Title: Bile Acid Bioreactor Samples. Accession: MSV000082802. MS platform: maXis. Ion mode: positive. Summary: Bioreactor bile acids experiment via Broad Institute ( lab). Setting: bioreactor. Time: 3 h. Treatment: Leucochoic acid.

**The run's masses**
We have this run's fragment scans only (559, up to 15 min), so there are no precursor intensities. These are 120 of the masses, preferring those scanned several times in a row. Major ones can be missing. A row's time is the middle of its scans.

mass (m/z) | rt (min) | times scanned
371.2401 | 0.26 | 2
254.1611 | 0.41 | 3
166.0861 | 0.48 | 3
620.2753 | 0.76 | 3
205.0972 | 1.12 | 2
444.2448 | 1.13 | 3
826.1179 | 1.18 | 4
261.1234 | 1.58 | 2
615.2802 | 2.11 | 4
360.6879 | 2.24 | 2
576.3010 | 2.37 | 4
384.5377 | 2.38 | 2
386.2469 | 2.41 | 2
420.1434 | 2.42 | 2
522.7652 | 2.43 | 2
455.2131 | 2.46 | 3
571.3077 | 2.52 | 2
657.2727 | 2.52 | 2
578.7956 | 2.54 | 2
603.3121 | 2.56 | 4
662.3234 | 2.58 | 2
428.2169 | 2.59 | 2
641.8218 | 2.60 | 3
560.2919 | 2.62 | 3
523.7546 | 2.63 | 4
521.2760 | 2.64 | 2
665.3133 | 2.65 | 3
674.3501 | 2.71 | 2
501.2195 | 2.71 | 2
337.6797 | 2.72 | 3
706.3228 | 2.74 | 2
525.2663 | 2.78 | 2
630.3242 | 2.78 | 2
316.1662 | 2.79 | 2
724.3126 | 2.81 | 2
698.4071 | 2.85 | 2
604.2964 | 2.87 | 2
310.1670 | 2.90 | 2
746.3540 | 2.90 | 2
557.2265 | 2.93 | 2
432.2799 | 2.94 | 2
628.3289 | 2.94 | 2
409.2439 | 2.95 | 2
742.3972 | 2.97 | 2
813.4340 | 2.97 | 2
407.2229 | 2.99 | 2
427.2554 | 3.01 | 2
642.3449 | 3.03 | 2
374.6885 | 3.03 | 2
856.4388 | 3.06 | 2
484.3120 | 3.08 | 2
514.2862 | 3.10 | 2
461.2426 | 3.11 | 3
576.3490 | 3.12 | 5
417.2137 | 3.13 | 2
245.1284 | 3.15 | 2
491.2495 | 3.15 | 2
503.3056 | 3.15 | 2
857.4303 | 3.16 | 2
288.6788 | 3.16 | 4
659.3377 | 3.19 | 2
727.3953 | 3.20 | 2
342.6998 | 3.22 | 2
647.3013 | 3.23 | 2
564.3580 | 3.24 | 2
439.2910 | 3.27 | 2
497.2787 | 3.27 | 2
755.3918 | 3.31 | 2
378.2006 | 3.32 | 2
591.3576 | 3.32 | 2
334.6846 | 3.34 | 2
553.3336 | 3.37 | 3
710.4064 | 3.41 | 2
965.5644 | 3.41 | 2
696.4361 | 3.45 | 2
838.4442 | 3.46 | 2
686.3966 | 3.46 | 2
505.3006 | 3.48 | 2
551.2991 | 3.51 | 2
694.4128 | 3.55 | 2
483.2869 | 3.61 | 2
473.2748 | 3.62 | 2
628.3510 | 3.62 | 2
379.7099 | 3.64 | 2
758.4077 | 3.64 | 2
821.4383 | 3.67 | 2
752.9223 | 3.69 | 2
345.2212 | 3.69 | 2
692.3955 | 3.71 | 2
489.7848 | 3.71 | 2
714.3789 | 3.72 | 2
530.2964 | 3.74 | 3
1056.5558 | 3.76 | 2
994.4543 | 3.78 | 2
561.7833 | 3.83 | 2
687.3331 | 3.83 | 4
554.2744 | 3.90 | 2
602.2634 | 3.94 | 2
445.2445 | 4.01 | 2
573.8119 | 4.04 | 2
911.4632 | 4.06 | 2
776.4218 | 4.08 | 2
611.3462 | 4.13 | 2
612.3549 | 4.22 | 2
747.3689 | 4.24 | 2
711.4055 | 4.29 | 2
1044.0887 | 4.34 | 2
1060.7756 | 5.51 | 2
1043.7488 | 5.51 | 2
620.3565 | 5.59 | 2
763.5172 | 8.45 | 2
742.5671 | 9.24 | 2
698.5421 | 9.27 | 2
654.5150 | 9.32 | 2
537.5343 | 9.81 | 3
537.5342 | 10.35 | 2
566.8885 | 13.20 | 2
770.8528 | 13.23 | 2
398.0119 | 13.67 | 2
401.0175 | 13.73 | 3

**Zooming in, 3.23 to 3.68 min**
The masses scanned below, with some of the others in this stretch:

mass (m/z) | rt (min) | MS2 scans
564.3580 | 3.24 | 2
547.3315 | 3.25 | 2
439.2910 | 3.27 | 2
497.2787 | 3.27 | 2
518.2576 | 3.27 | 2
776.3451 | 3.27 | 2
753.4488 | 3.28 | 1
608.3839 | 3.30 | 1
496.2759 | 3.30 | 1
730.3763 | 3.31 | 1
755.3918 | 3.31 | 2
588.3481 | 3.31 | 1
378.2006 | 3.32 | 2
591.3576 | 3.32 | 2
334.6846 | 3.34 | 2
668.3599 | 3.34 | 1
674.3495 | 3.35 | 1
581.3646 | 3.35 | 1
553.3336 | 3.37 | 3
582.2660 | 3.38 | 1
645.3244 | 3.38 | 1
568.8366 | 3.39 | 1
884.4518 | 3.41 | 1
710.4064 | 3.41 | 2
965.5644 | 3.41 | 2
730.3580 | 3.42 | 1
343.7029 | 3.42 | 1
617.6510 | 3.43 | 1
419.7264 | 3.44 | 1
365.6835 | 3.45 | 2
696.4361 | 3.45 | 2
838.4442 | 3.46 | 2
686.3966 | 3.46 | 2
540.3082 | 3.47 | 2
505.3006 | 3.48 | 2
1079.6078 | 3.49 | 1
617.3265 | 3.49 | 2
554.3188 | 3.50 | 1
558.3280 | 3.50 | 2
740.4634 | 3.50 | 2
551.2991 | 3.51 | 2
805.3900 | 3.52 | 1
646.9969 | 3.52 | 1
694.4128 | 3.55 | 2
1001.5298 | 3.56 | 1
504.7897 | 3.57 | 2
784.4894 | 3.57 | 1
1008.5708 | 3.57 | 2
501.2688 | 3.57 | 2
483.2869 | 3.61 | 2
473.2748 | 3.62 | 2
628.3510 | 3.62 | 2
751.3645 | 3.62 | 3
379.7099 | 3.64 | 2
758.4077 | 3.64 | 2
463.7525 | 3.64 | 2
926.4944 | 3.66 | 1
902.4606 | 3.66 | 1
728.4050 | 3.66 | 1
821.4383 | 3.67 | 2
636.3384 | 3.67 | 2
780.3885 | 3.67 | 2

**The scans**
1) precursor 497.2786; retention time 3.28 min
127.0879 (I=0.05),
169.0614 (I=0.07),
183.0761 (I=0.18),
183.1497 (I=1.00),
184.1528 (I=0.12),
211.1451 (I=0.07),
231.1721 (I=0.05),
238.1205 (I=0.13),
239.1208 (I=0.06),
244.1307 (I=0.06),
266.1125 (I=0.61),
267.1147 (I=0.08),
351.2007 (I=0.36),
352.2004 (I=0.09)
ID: Likely formula C23H37N5O7 ([M+H]+, ion C23H38N5O7+). What was isolated is the M+1 isotope of that ion. Estimated probability 0.87.

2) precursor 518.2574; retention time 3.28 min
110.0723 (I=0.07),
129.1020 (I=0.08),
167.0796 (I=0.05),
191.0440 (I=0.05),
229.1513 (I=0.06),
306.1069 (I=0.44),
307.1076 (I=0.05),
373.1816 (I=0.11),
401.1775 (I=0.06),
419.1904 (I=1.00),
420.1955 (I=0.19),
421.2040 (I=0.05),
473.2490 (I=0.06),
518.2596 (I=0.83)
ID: Likely formula C23H37N5O7 ([M+Na]+, ion C23H37N5NaO7+). Estimated probability 0.79.
Peak assignments: 110.0723 = C5H8N3+; 129.1020 = C6H13N2O+; 229.1513 = C9H22N2NaO3+; 518.2596 = precursor
Structure candidates for C23H37N5O7 [M+Na]+, most likely first: CC(C)CC(NC(=O)C1CCCN1C(=O)CNC(=O)C1CCC(=O)N1)C(=O)NC(C(=O)O)C(C)C (in silico) 6%; CCC(C)C(NC(=O)C1CCCN1C(=O)CNC(=O)C1CCC(=O)N1)C(=O)NC(C(=O)O)C(C)C (in silico) 6%; something else 88%

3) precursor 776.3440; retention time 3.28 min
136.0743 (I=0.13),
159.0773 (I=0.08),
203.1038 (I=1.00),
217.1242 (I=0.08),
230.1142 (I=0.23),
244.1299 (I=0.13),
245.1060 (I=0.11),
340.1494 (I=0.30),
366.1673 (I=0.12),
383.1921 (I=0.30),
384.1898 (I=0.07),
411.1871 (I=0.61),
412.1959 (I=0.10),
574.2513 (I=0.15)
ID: Likely formula C35H49N7O13 ([M+H]+, ion C35H50N7O13+). Estimated probability 0.89.
Peak assignments: 159.0773 = C6H11N2O3+; 217.1242 = C14H17O2+
Structure candidates for C35H49N7O13 [M+H]+, most likely first: CC(C)CC(NC(=O)C1CCC(=O)N1)C(=O)NC(CC(=O)O)C(=O)NC(C)C(=O)NC(Cc1ccc(O)cc1)C(=O)N1CCCC1C(=O)NC(CO)C(=O)O (in silico) 10%; something else 90%

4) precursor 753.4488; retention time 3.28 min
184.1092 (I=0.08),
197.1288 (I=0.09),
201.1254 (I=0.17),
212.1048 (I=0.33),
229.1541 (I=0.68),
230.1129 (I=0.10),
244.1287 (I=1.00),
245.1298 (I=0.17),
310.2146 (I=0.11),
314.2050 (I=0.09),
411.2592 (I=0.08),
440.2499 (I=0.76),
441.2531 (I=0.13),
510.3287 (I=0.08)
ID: Likely formula C35H60N8O10 ([M+H]+, ion C35H61N8O10+). Estimated probability 0.79.
Peak assignments: 197.1288 = C10H17N2O2+

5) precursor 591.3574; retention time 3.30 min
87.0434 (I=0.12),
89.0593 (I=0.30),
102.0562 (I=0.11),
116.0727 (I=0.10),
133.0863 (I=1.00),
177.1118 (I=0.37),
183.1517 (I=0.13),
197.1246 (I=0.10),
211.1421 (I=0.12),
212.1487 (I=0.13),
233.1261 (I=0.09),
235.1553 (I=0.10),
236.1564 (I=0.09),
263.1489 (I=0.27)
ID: Tentatively HO-PEG13-OH, OCCOCCOCCOCCOCCOCCOCCOCCOCCOCCOCCOCCOCCO (C26H54O14, [M+H]+). Estimated probability 0.63.
Peak assignments: 87.0434 = C4H7O2+; 89.0593 = C4H9O2+; 133.0863 = C6H13O3+; 177.1118 = C8H17O4+; 235.1553 = C11H23O5+; 263.1489 = C12H23O6+
Structure candidates for C26H54O14 [M+H]+, most likely first: HO-PEG13-OH, OCCOCCOCCOCCOCCOCCOCCOCCOCCOCCOCCOCCOCCO 63%; something else 37%

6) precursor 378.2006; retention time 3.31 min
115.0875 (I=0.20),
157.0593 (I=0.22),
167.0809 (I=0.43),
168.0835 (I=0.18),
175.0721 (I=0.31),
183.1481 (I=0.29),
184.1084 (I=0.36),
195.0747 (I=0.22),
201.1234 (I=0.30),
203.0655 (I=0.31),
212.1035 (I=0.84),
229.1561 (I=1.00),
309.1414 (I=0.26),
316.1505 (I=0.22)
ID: Probably not a sample metabolite as such: magnesium adduct ion, MgC18H30N2O5+. Estimated probability 0.60.

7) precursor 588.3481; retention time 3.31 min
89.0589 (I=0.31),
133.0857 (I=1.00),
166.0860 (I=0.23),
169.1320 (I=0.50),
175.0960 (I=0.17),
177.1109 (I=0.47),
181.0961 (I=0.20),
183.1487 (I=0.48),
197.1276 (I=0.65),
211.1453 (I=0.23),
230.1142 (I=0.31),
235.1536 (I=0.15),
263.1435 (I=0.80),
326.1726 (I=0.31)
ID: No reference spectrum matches. No confident formula. Low-mass fragments fit 89.0589 C4H9O2+.

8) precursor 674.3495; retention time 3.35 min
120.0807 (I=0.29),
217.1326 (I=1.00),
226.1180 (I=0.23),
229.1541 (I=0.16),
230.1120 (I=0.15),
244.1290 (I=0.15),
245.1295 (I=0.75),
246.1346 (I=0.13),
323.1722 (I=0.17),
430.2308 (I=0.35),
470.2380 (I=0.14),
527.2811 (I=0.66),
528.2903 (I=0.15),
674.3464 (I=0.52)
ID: [M+H]+ of C32H47N7O9; probably CC(C)C(NC(=O)C(CO)NC(=O)C(CCC(N)=O)NC(=O)C1CCCN1C(=O)C1CCCN1C(=O)C(N)Cc1ccccc1)C(=O)O or a near isomer. Estimated probability 0.71. Likely class: Polypeptides.
Peak assignments: 120.0807 = C8H10N+; 217.1326 = C13H17N2O+; 226.1180 = C10H16N3O3+; 229.1541 = C11H21N2O3+; 674.3464 = precursor

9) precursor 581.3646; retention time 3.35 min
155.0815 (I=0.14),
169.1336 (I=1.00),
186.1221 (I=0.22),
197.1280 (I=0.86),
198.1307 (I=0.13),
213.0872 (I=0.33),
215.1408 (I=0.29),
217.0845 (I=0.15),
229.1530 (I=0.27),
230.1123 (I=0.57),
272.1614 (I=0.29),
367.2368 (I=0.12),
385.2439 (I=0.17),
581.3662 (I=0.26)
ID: [M+H]+ of C28H48N6O7; a weak lead is CC(C)CC(NC(=O)C(NC(=O)C1CCCN1)C(C)C)C(=O)NCC(=O)N1CCCC1C(=O)NC(C(=O)O)C(C)C or something close to it. Estimated probability 0.50.
Peak assignments: 155.0815 = C7H11N2O2+; 169.1336 = C9H17N2O+; 197.1280 = C10H17N2O2+; 229.1530 = C11H21N2O3+; 230.1123 = C9H16N3O4+; 367.2368 = C18H31N4O4+; 581.3662 = precursor
Structure candidates for C28H48N6O7 [M+H]+, most likely first: CC(C)CC(NC(=O)C(NC(=O)C1CCCN1)C(C)C)C(=O)NCC(=O)N1CCCC1C(=O)NC(C(=O)O)C(C)C 41%; something else 59%

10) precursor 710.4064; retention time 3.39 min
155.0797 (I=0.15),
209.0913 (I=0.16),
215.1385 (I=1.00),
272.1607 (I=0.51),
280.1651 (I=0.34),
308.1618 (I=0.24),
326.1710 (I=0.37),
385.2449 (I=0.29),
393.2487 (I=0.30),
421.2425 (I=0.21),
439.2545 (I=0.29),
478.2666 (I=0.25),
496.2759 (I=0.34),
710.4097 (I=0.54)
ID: [M+H]+ of C33H55N7O10; a weak lead is CC(C)CC(NC(=O)C(NC(=O)C1CCCN1C(=O)C(N)CCC(=O)O)C(C)C)C(=O)NCC(=O)N1CCCC1C(=O)NC(C(=O)O)C(C)C or something close to it. Estimated probability 0.66.
Peak assignments: 209.0913 = C10H13N2O3+; 215.1385 = C10H19N2O3+; 280.1651 = C14H22N3O3+; 710.4097 = precursor

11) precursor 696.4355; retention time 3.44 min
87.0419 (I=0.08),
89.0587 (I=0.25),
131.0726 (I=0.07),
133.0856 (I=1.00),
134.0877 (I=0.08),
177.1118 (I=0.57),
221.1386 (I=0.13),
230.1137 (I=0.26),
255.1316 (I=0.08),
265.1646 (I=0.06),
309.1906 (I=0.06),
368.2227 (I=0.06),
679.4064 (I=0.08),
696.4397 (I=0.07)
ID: [M+NH4]+ of C30H62O16, probably HO-PEG15-OH, OCCOCCOCCOCCOCCOCCOCCOCCOCCOCCOCCOCCOCCOCCOCCO. Estimated probability 0.71.
Peak assignments: 89.0587 = C4H9O2+ from *CCOCCO; 133.0856 = C6H13O3+ from *CCOCCOCCO; 177.1118 = C8H17O4+ from *CCOCCOCCOCCO; 221.1386 = C10H21O5+ from *CCOCCOCCOCCOCCO; 265.1646 = C12H25O6+ from *CCOCCOCCOCCOCCOCCO; 309.1906 = C14H29O7+ from *CCOCCOCCOCCOCCOCCOCCO; 368.2227 = C23H30NO3+; 679.4064 = C30H63O16+ loss of NH3; 696.4397 = precursor
Structure candidates for C30H62O16 [M+NH4]+, most likely first: HO-PEG15-OH, OCCOCCOCCOCCOCCOCCOCCOCCOCCOCCOCCOCCOCCOCCOCCO 71%; something else 29%

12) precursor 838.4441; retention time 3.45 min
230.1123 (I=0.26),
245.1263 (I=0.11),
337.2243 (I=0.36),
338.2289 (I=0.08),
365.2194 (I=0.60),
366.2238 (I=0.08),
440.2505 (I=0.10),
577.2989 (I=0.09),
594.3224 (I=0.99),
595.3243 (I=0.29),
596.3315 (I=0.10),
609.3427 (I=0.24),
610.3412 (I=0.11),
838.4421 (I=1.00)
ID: [M+H]+ of C41H59N9O10; a weak lead is CCC(C)C(NC(=O)C1CCCN1C(=O)CNC(=O)C1CCCN1C(=O)C(Cc1ccccc1)NC(=O)C1CCCN1)C(=O)N1CCCC1C(=O)NC(CC(N)=O)C(=O)O or something close to it. Estimated probability 0.51.

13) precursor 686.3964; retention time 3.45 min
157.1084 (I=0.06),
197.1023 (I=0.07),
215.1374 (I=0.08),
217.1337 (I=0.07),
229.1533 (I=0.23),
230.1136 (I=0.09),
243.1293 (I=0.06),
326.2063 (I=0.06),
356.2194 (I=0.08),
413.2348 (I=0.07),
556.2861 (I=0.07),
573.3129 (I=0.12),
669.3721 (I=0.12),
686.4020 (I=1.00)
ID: [M+H]+ of C33H51N9O7; a weak lead is CCC(C)C(NC(=O)C1CCCN1C(=O)C(Cc1ccccc1)NC(=O)C1CCCN1C(=O)CNC(=O)C(N)CCCNC(=N)N)C(=O)O or something close to it. This scan alone may not settle the call. Estimated probability 0.63.
Peak assignments: 157.1084 = C6H13N4O+; 217.1337 = C13H17N2O+; 669.3721 = C33H49N8O7+ loss of NH3; 686.4020 = precursor

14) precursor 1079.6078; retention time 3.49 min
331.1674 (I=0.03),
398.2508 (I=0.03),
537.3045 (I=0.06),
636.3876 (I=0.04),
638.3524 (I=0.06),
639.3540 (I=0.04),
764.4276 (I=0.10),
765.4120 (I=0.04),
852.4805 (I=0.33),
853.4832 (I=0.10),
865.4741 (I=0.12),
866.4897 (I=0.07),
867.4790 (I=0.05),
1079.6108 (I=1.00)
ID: Best ion formula, uncertain: C49H83N12O15+. This scan alone may not settle the call. Estimated probability 0.79.

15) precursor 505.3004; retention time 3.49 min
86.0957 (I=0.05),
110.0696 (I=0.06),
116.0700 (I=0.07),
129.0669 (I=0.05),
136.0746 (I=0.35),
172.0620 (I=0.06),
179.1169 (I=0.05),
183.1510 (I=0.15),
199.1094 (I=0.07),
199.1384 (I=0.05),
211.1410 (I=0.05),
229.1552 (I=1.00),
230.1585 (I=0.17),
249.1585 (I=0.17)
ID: [M+H]+ of C26H40N4O6; a weak lead is CCC(C)C(NC(=O)C1CCCN1C(=O)C(NC(=O)C(N)Cc1ccc(O)cc1)C(C)CC)C(=O)O or something close to it. Estimated probability 0.52.
Peak assignments: 86.0957 = C5H12N+; 110.0696 = C5H8N3+; 116.0700 = C5H10NO2+; 129.0669 = C5H9N2O2+; 136.0746 = C8H10NO+; 172.0620 = C7H10NO4+; 179.1169 = C10H15N2O+; 183.1510 = C10H19N2O+; 211.1410 = C6H19N4O4+; 229.1552 = C11H21N2O3+
Structure candidates for C26H40N4O6 [M+H]+, most likely first: CCC(C)C(NC(=O)C1CCCN1C(=O)C(NC(=O)C(N)Cc1ccc(O)cc1)C(C)CC)C(=O)O 38%; CCC(C)C(NC(=O)C1CCCN1C(=O)C(CC(C)C)NC(=O)C(N)Cc1ccc(O)cc1)C(=O)O (in silico) 3%; CCC(C)C(NC(=O)C(N)Cc1ccc(O)cc1)C(=O)N1CCCC1C(=O)NC(CC(C)C)C(=O)O (in silico) 3%; something else 56%

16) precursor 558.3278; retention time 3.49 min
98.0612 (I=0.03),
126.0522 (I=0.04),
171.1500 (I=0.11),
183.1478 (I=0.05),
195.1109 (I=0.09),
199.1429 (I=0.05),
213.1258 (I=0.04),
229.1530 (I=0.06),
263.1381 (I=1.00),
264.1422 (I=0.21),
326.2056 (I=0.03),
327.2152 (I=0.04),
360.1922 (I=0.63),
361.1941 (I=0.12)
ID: [M+H]+ of C29H43N5O6; probably CC(C)C(N)C(=O)NC(C(=O)N1CCCC1C(=O)N1CCCC1C(=O)NC(Cc1ccccc1)C(=O)O)C(C)C or a near isomer. Estimated probability 0.75. Likely class: Polypeptides.
Peak assignments: 171.1500 = C9H19N2O+; 199.1429 = C10H19N2O2+; 229.1530 = C11H21N2O3+; 263.1381 = C14H19N2O3+; 360.1922 = C19H26N3O4+

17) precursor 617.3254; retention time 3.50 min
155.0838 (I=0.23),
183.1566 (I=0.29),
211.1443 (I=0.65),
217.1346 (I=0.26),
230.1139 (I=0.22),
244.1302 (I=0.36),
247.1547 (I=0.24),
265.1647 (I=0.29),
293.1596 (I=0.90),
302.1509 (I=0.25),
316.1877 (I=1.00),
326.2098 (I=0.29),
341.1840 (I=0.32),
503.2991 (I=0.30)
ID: Likely formula C30H44N6O8 ([M+H]+, ion C30H45N6O8+). This scan alone may not settle the call. Estimated probability 0.77.
Peak assignments: 155.0838 = C12H11+; 211.1443 = C11H19N2O2+; 217.1346 = C13H17N2O+; 230.1139 = C9H16N3O4+

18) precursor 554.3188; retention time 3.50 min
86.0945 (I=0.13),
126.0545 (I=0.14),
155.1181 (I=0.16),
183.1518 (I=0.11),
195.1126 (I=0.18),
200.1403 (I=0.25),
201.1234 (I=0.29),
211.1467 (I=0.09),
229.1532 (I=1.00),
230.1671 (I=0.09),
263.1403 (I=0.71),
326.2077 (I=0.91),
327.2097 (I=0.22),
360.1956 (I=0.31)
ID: Best ion formula, uncertain: C26H44N5O8+. Estimated probability 0.54.
Peak assignments: 86.0945 = C5H12N+; 126.0545 = C6H8NO2+; 155.1181 = C8H15N2O+; 195.1126 = C10H15N2O2+; 200.1403 = C9H18N3O2+; 201.1234 = C9H17N2O3+; 211.1467 = C16H19+; 229.1532 = C11H21N2O3+; 230.1671 = C14H20N3+

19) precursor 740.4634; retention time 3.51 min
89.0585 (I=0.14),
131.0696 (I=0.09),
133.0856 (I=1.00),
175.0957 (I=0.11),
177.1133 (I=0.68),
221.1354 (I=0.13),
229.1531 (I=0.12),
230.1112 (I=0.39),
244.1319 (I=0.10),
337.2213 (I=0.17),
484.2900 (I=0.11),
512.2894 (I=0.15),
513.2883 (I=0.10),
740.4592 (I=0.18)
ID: Tentatively HO-PEG16-OH, OCCOCCOCCOCCOCCOCCOCCOCCOCCOCCOCCOCCOCCOCCOCCOCCO (C32H66O17, [M+NH4]+). Estimated probability 0.62.
Peak assignments: 89.0585 = C4H9O2+; 131.0696 = C6H11O3+; 133.0856 = C6H13O3+; 175.0957 = C8H15O4+; 177.1133 = C8H17O4+; 244.1319 = C15H18NO2+; 337.2213 = C16H33O7+; 740.4592 = precursor
Structure candidates for C32H66O17 [M+NH4]+, most likely first: HO-PEG16-OH, OCCOCCOCCOCCOCCOCCOCCOCCOCCOCCOCCOCCOCCOCCOCCOCCO 62%; something else 38%

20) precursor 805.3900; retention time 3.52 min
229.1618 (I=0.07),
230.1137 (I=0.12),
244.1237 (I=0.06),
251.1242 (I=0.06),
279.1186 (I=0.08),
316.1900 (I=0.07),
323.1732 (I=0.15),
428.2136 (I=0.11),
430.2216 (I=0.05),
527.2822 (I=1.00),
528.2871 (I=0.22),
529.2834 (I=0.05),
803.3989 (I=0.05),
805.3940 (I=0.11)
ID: Likely formula C37H56N8O10S ([M+H]+, ion C37H57N8O10S+). Estimated probability 0.77.
Peak assignments: 229.1618 = C13H25OS+; 805.3940 = precursor
Structure candidates for C37H56N8O10S [M+H]+, most likely first: CSCCC(N)C(=O)NC(Cc1ccccc1)C(=O)N1CCCC1C(=O)N1CCCC1C(=O)NC(CCC(N)=O)C(=O)NC(CO)C(=O)NC(C(=O)O)C(C)C (in silico) 21%; something else 79%

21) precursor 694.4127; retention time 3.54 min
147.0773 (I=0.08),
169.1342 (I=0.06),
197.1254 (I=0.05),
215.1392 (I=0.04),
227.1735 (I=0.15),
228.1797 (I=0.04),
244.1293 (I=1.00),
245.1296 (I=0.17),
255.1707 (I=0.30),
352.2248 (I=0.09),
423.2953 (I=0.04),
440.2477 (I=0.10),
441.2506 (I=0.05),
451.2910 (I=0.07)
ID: Likely formula C33H55N7O9 ([M+H]+, ion C33H56N7O9+). Estimated probability 0.74.
Peak assignments: 147.0773 = C5H11N2O3+; 169.1342 = C9H17N2O+; 197.1254 = C5H17N4O4+; 227.1735 = C12H23N2O2+; 255.1707 = C13H23N2O3+

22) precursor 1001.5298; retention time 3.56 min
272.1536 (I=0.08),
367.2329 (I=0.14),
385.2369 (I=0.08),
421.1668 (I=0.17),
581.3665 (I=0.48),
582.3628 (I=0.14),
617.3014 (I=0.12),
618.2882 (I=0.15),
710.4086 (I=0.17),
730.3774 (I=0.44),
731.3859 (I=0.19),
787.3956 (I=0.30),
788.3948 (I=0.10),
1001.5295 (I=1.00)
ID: Best ion formula, uncertain: C47H73N10O14+. Estimated probability 0.52.
Structure candidates for C47H72N10O14 [M+H]+, most likely first: CC(C)CC(NC(=O)C(NC(=O)C1CCCN1C(=O)C(CCC(=O)O)NC(=O)C(CCC(N)=O)NC(=O)C(N)Cc1ccc(O)cc1)C(C)C)C(=O)NCC(=O)N1CCCC1C(=O)NC(C(=O)O)C(C)C 20%; something else 80%

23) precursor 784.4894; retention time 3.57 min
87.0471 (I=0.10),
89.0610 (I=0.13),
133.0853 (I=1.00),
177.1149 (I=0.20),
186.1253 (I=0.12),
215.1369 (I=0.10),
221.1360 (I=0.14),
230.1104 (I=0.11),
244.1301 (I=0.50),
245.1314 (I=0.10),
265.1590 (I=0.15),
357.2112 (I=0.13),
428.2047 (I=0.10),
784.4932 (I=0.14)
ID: Best ion formula, uncertain: C34H74NO18+. Estimated probability 0.74.
Peak assignments: 89.0610 = C4H9O2+; 133.0853 = C6H13O3+; 221.1360 = C10H21O5+; 265.1590 = C19H21O+; 357.2112 = C15H33O9+; 784.4932 = precursor

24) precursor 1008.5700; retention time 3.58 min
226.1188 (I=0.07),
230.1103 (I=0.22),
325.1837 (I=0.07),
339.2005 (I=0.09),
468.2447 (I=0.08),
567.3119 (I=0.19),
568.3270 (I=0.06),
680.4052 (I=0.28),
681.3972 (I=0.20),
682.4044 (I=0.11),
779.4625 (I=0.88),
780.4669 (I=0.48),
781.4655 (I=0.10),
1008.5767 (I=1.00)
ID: [M+H]+ of C46H77N11O14; a weak lead is CCC(C)C(NC(=O)C(CCC(=O)O)NC(=O)C(CC(C)C)NC(=O)C(CCC(N)=O)NC(=O)C1CCCN1C(=O)C(N)C(C)C)C(=O)NC(C(=O)N1CCCC1C(=O)NC(CC(N)=O)C(=O)O)C(C)C or something close to it. Estimated probability 0.59.
Peak assignments: 226.1188 = C10H16N3O3+; 1008.5767 = precursor

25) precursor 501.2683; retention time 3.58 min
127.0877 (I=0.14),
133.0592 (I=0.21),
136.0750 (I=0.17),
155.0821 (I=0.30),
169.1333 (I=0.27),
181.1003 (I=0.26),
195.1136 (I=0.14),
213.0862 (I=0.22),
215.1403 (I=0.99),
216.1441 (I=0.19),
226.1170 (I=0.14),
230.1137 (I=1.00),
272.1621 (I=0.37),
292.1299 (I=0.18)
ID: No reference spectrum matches. No confident formula.

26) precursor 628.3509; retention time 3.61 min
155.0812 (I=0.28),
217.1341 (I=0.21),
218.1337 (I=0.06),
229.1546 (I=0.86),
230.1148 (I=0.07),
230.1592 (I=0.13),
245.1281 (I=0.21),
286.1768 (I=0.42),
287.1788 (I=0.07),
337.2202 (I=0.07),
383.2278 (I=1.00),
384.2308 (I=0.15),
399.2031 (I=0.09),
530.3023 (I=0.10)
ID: Likely formula C32H46N6O7 ([M+H]+, ion C32H47N6O7+). What was isolated is the M+1 isotope of that ion. Estimated probability 0.70.

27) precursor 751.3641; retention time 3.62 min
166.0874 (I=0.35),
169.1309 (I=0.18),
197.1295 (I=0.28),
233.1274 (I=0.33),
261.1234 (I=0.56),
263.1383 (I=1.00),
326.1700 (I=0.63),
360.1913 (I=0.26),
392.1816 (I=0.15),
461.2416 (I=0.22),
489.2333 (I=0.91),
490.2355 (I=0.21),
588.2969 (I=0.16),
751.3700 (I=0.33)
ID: [M+H]+ of C38H50N6O10; probably CC(C)C(NC(=O)C1CCCN1C(=O)C(N)Cc1ccc(O)cc1)C(=O)NC(CCC(=O)O)C(=O)N1CCCC1C(=O)NC(Cc1ccccc1)C(=O)O or a near isomer. Estimated probability 0.77.
Peak assignments: 166.0874 = C9H12NO2+; 197.1295 = C10H17N2O2+; 233.1274 = C13H17N2O2+; 261.1234 = C14H17N2O3+; 263.1383 = C14H19N2O3+; 751.3700 = precursor

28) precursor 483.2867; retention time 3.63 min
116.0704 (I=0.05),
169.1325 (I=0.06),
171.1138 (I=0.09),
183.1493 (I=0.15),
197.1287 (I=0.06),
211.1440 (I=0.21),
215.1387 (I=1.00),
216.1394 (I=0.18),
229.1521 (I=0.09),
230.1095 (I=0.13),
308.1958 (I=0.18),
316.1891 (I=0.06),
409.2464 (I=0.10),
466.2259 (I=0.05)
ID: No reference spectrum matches. Candidate ion formulas, none certain: C28H39N2O5+, score 0.18. Low-mass fragments fit 116.0704 C5H10NO2+.

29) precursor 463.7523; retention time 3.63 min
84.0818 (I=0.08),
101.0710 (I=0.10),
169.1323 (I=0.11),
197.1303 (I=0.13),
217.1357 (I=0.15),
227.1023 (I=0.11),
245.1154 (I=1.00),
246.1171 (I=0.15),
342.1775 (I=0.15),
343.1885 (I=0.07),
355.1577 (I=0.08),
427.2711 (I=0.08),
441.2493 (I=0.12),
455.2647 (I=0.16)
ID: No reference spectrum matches. No confident formula. Low-mass fragments fit 101.0710 C4H9N2O+, 84.0818 C5H10N+.

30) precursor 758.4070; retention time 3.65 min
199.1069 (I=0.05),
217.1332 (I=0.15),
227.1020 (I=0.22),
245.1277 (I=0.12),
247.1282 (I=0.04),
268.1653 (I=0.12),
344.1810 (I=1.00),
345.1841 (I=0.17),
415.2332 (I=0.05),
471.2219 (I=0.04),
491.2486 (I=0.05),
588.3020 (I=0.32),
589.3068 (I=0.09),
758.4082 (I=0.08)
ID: Likely formula C37H55N7O10 ([M+H]+, ion C37H56N7O10+). Estimated probability 0.88. Likely class: Carboxylic acids and derivatives.
Peak assignments: 199.1069 = C9H15N2O3+; 217.1332 = C13H17N2O+; 245.1277 = C14H17N2O2+; 268.1653 = C13H22N3O3+; 758.4082 = precursor
Structure candidates for C37H55N7O10 [M+H]+, most likely first: CC(NC(=O)C(N)C(C)C)C(=O)N1CCCC1C(=O)NC(Cc1ccccc1)C(=O)N1CCCC1C(=O)NC(CCC(=O)O)C(=O)NC(C(=O)O)C(C)C (in silico) 22%; something else 78%

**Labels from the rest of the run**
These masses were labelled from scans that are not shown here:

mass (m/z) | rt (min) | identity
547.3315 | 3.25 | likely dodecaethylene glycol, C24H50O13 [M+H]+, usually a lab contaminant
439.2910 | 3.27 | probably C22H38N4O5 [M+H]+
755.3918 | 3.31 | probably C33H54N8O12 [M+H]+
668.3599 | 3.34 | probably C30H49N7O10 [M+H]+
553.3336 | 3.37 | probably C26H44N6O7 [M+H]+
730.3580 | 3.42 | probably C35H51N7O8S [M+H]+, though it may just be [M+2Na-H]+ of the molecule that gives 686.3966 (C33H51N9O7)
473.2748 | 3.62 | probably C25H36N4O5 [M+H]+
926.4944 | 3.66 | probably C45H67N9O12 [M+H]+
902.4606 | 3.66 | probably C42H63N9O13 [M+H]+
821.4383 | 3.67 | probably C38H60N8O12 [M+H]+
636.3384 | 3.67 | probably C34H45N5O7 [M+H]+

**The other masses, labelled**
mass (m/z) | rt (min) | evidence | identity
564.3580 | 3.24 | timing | probably [M+NH4]+ of the molecule that gives 547.3315 (likely dodecaethylene glycol), usually a lab contaminant
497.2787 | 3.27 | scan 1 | perhaps an isotope peak of C23H38N5O7+
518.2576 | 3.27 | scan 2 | probably C23H37N5O7 [M+Na]+
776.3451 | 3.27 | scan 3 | probably C35H49N7O13 [M+H]+
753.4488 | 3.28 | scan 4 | probably C35H60N8O10 [M+H]+
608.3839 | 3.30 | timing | probably [M+NH4]+ of the molecule that gives 591.3576 (tentatively HO-PEG13-OH), usually a lab contaminant
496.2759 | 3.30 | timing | probably [M+H]+ of the molecule that gives 518.2576 (C23H37N5O7)
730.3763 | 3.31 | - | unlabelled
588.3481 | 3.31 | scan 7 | unlabelled
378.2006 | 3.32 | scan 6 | probably a magnesium adduct ion
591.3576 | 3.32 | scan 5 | tentatively HO-PEG13-OH, C26H54O14 [M+H]+, usually a lab contaminant
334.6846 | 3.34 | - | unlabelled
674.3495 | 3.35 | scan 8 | likely CC(C)C(NC(=O)C(CO)NC(=O)C(CCC(N)=O)NC(=O)C1CCCN1C(=O)C1CCCN1C(=O)C(N)Cc1ccccc1)C(=O)O or an isomer, C32H47N7O9 [M+H]+
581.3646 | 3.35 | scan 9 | tentatively CC(C)CC(NC(=O)C(NC(=O)C1CCCN1)C(C)C)C(=O)NCC(=O)N1CCCC1C(=O)NC(C(=O)O)C(C)C or an isomer, C28H48N6O7 [M+H]+
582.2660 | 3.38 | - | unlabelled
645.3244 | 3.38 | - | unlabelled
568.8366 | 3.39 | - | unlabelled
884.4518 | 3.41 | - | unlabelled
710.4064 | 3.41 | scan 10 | tentatively CC(C)CC(NC(=O)C(NC(=O)C1CCCN1C(=O)C(N)CCC(=O)O)C(C)C)C(=O)NCC(=O)N1CCCC1C(=O)NC(C(=O)O)C(C)C or an isomer, C33H55N7O10 [M+H]+
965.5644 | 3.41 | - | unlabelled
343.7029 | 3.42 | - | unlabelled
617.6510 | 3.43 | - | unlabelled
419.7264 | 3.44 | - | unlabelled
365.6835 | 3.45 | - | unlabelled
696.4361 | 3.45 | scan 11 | likely HO-PEG15-OH, C30H62O16 [M+NH4]+, usually a lab contaminant
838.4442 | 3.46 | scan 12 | tentatively CCC(C)C(NC(=O)C1CCCN1C(=O)CNC(=O)C1CCCN1C(=O)C(Cc1ccccc1)NC(=O)C1CCCN1)C(=O)N1CCCC1C(=O)NC(CC(N)=O)C(=O)O or an isomer, C41H59N9O10 [M+H]+
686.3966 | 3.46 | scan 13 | tentatively CCC(C)C(NC(=O)C1CCCN1C(=O)C(Cc1ccccc1)NC(=O)C1CCCN1C(=O)CNC(=O)C(N)CCCNC(=N)N)C(=O)O or an isomer, C33H51N9O7 [M+H]+
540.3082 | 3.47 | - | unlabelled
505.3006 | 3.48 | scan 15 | tentatively CCC(C)C(NC(=O)C1CCCN1C(=O)C(NC(=O)C(N)Cc1ccc(O)cc1)C(C)CC)C(=O)O or an isomer, C26H40N4O6 [M+H]+
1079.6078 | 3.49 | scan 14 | tentatively C49H83N12O15+
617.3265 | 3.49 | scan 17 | probably C30H44N6O8 [M+H]+
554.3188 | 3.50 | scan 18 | tentatively C26H44N5O8+
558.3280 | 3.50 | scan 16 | likely CC(C)C(N)C(=O)NC(C(=O)N1CCCC1C(=O)N1CCCC1C(=O)NC(Cc1ccccc1)C(=O)O)C(C)C or an isomer, C29H43N5O6 [M+H]+
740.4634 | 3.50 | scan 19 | tentatively HO-PEG16-OH, C32H66O17 [M+NH4]+, usually a lab contaminant
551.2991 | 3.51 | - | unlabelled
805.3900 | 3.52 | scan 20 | probably C37H56N8O10S [M+H]+
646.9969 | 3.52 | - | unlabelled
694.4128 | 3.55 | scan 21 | probably C33H55N7O9 [M+H]+
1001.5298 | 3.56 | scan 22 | tentatively C47H73N10O14+
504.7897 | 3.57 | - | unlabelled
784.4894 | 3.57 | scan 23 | tentatively C34H74NO18+
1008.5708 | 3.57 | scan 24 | tentatively CCC(C)C(NC(=O)C(CCC(=O)O)NC(=O)C(CC(C)C)NC(=O)C(CCC(N)=O)NC(=O)C1CCCN1C(=O)C(N)C(C)C)C(=O)NC(C(=O)N1CCCC1C(=O)NC(CC(N)=O)C(=O)O)C(C)C or an isomer, C46H77N11O14 [M+H]+
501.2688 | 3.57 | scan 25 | unlabelled
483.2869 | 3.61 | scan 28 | unlabelled
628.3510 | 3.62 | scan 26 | perhaps an isotope peak of C32H47N6O7+
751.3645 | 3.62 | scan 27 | likely CC(C)C(NC(=O)C1CCCN1C(=O)C(N)Cc1ccc(O)cc1)C(=O)NC(CCC(=O)O)C(=O)N1CCCC1C(=O)NC(Cc1ccccc1)C(=O)O or an isomer, C38H50N6O10 [M+H]+
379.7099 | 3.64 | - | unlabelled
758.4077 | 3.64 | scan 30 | probably C37H55N7O10 [M+H]+
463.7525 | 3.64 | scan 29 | unlabelled
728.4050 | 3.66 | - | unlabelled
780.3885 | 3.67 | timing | probably [M+Na]+ of the molecule that gives 758.4077 (C37H55N7O10)

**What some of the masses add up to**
- At 3.25 min, 2 masses probably come from one molecule, likely dodecaethylene glycol (C24H50O13), usually a lab contaminant: 547.3315 [M+H]+ and 564.3580 [M+NH4]+.
- At 3.27 min, 2 masses probably come from one molecule, C23H37N5O7: 518.2576 [M+Na]+ and 496.2759 [M+H]+.
- At 3.32 min, 2 masses probably come from one molecule, tentatively HO-PEG13-OH (C26H54O14), usually a lab contaminant: 591.3576 [M+H]+ and 608.3839 [M+NH4]+.
- At 3.64 min, 2 masses probably come from one molecule, C37H55N7O10: 758.4077 [M+H]+ and 780.3885 [M+Na]+.